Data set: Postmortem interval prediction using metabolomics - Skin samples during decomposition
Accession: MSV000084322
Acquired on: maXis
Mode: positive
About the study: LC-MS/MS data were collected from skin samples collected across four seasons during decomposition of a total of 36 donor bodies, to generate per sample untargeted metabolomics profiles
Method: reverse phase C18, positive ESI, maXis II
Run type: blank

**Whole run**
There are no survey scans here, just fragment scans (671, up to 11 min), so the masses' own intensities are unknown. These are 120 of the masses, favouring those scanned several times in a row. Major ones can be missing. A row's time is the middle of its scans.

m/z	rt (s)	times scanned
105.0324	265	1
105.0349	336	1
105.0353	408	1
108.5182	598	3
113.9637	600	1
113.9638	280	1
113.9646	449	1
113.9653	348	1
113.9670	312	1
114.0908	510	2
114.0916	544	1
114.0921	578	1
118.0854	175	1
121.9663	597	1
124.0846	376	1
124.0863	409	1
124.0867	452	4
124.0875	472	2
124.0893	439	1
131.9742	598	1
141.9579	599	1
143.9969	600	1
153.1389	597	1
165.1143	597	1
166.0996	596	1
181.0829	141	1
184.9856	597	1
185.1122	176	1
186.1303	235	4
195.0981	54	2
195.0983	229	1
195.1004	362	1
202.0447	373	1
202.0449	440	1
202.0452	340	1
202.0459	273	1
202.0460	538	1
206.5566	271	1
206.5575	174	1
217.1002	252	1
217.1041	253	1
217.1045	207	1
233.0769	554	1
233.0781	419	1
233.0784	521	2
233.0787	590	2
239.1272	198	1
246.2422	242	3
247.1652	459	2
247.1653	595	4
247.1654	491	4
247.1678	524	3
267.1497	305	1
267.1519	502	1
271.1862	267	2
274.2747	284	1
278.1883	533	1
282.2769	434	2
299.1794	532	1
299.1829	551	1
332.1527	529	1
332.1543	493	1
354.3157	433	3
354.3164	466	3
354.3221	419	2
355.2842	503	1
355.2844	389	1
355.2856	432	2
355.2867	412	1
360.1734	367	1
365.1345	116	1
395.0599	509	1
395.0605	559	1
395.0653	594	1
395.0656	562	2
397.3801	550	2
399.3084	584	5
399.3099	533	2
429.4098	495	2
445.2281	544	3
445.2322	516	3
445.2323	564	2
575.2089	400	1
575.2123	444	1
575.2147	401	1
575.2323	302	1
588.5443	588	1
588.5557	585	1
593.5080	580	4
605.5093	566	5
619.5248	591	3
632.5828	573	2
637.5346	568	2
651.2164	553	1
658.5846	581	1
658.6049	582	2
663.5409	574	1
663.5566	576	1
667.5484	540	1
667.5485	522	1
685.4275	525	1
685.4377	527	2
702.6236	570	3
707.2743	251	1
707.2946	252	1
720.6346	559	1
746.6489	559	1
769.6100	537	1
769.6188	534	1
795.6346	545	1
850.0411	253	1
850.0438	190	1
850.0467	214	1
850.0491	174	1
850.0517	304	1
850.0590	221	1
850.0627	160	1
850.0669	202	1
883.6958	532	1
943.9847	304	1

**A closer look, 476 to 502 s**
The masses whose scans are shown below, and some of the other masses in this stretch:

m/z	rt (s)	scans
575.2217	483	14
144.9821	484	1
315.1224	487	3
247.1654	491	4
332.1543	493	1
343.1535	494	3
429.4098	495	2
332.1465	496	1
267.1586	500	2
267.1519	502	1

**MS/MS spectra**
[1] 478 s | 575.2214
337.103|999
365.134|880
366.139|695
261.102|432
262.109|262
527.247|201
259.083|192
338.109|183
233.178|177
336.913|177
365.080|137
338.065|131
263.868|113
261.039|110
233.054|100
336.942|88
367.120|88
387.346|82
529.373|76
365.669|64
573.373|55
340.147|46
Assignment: Likely formula C31H36O9 ([M+Na]+, ion C31H36NaO9+). This scan alone may not settle the call.

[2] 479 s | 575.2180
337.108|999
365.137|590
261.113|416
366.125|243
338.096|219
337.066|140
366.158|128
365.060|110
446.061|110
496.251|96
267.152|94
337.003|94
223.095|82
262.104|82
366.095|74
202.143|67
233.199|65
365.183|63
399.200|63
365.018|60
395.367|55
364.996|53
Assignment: Likely formula C31H36O9 ([M+Na]+, ion C31H36NaO9+). This scan alone may not settle the call.

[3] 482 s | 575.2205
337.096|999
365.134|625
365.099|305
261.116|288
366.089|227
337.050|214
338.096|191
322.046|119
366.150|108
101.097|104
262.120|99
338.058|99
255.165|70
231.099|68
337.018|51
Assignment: Likely formula C31H36O9 ([M+Na]+, ion C31H36NaO9+). This scan alone may not settle the call.

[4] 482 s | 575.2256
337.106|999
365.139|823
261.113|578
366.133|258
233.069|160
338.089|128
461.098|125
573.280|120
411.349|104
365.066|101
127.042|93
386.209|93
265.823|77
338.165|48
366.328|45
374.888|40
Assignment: Likely formula C31H36O9 ([M+Na]+, ion C31H36NaO9+). This scan alone may not settle the call.

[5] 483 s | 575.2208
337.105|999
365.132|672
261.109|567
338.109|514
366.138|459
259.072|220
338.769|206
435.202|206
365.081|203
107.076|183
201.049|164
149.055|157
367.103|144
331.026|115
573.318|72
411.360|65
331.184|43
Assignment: Fragment formulas: 365.132 C20H22NaO5+, 261.109 C13H18NaO4+. Likely formula C31H36O9 ([M+Na]+, ion C31H36NaO9+).

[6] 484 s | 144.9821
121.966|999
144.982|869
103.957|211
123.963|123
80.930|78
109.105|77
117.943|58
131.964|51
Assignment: Likely inorganic or metal-containing ion.

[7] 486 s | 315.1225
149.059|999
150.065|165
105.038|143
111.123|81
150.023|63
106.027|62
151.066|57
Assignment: Likely Diethylene glycol dibenzoate, O=C(OCCOCCOC(=O)c1ccccc1)c1ccccc1 (C18H18O5, [M+H]+). This scan alone may not settle the call.
Structure candidates for C18H18O5 [M+H]+, most likely first: 87% Diethylene glycol dibenzoate, O=C(OCCOCCOC(=O)c1ccccc1)c1ccccc1; 13% not listed

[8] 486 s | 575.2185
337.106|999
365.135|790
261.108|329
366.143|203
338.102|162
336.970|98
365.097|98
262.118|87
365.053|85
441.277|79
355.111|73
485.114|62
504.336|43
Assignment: Likely formula C31H36O9 ([M+Na]+, ion C31H36NaO9+). This scan alone may not settle the call.

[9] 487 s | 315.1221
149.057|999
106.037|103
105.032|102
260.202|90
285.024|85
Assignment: Composition C18H19O5+; not identified further. This scan alone may not settle the call. Much of the strong signal is not assigned to this ion.

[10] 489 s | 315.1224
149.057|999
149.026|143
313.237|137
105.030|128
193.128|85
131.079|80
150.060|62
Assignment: Tentative composition C18H19O5+. This scan alone may not settle the call. Much of the strong signal is not assigned to this ion.

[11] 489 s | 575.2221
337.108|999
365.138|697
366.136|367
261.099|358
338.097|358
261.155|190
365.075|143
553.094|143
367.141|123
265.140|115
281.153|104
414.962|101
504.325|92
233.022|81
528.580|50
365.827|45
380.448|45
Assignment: Likely formula C31H36O9 ([M+Na]+, ion C31H36NaO9+). This scan alone may not settle the call.

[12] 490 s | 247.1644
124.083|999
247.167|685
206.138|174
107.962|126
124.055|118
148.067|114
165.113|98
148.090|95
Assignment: Composition C12H19N6+; not identified further. This scan alone may not settle the call. Much of the strong signal is not assigned to this ion.

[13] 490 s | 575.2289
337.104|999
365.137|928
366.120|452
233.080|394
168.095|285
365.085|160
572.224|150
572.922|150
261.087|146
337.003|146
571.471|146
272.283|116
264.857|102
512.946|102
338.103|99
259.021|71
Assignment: Tentative composition C31H36NaO9+. This scan alone may not settle the call.

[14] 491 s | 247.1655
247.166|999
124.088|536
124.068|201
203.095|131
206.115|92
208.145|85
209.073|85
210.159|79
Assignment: Composition C12H19N6+; not identified further. This scan alone may not settle the call.

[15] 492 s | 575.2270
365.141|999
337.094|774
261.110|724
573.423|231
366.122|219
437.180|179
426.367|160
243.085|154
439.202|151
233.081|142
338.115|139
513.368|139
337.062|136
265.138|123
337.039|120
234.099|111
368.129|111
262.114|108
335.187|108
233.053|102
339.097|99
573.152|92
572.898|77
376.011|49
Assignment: Likely formula C31H36O9 ([M+Na]+, ion C31H36NaO9+). This scan alone may not settle the call.

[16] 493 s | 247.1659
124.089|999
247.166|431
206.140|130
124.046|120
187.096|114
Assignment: Composition C12H19N6+; not identified further. This scan alone may not settle the call. Much of the strong signal is not assigned to this ion.

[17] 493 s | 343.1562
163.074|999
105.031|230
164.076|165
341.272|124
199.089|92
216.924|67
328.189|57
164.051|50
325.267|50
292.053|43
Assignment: [M+H]+ of C20H22O5; a weak lead is Di(propylene glycol) dibenzoate, CC(COCC(C)OC(=O)c1ccccc1)OC(=O)c1ccccc1 or something close to it. This scan alone may not settle the call.
Structure candidates for C20H22O5 [M+H]+, most likely first: 35% Di(propylene glycol) dibenzoate, CC(COCC(C)OC(=O)c1ccccc1)OC(=O)c1ccccc1; 4% 2-(2-benzoyloxypropoxy)propyl benzoate, CC(COC(=O)c1ccccc1)OCC(C)OC(=O)c1ccccc1; 4% 3-(3-benzoyloxypropoxy)propyl benzoate, O=C(OCCCOCCCOC(=O)c1ccccc1)c1ccccc1; 57% not listed

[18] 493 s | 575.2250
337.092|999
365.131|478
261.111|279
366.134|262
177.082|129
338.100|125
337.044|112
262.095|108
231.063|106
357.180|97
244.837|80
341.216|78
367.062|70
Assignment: Likely formula C31H36O9 ([M+Na]+, ion C31H36NaO9+). This scan alone may not settle the call.

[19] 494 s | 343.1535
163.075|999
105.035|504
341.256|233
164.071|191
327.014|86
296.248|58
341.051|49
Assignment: [M+H]+ of C20H22O5; best candidate, uncertain: Di(propylene glycol) dibenzoate, CC(COCC(C)OC(=O)c1ccccc1)OC(=O)c1ccccc1. Class: Benzene and substituted derivatives.
Structure candidates for C20H22O5 [M+H]+, most likely first: 58% Di(propylene glycol) dibenzoate, CC(COCC(C)OC(=O)c1ccccc1)OC(=O)c1ccccc1; 11% 2-(2-benzoyloxypropoxy)propyl benzoate, CC(COC(=O)c1ccccc1)OCC(C)OC(=O)c1ccccc1; 10% 3-(3-benzoyloxypropoxy)propyl benzoate, O=C(OCCCOCCCOC(=O)c1ccccc1)c1ccccc1; 9% 2-(1-benzoyloxypropan-2-yloxy)propyl benzoate, CC(COC(=O)c1ccccc1)OC(C)COC(=O)c1ccccc1; 12% not listed

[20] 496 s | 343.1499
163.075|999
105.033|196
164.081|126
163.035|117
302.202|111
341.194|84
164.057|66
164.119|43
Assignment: [M+H]+ of C20H22O5; best candidate, uncertain: Di(propylene glycol) dibenzoate, CC(COCC(C)OC(=O)c1ccccc1)OC(=O)c1ccccc1. This scan alone may not settle the call.
Structure candidates for C20H22O5 [M+H]+, most likely first: 61% Di(propylene glycol) dibenzoate, CC(COCC(C)OC(=O)c1ccccc1)OC(=O)c1ccccc1; 4% 2-(2-benzoyloxypropoxy)propyl benzoate, CC(COC(=O)c1ccccc1)OCC(C)OC(=O)c1ccccc1; 35% not listed

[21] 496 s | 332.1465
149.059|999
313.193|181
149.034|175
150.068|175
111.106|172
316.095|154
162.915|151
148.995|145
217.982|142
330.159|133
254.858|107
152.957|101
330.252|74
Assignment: Composition C18H22NO5+; not identified further. This scan alone may not settle the call.

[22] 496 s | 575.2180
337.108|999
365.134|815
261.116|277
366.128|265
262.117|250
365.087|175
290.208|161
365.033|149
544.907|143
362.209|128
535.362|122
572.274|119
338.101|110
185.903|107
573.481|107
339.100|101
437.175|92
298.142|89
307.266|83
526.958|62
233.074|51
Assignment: Tentative composition C31H36NaO9+. This scan alone may not settle the call.

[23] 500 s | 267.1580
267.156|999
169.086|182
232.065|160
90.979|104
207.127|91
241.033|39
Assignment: Composition C15H23O4+; not identified further. This scan alone may not settle the call.

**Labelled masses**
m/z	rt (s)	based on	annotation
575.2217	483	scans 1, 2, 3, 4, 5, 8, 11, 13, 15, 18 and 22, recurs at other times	probably C31H36O9 [M+Na]+ (perhaps background, or a peak's tail)
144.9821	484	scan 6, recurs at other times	probably an inorganic or metal-containing ion (perhaps background, or a peak's tail)
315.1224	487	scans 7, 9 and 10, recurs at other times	likely Diethylene glycol dibenzoate, C18H18O5 [M+H]+, usually a lab contaminant (perhaps background, or a peak's tail)
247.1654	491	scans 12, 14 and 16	probably C12H19N6+ (the spectrum may be mixed)
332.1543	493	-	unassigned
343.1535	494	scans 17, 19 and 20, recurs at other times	tentatively Di(propylene glycol) dibenzoate or an isomer, C20H22O5 [M+H]+, usually a lab contaminant (perhaps background, or a peak's tail)
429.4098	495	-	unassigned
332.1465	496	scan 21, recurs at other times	probably C18H22NO5+ (perhaps background, or a peak's tail)
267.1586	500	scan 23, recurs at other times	probably C15H23O4+ (perhaps background, or a peak's tail)
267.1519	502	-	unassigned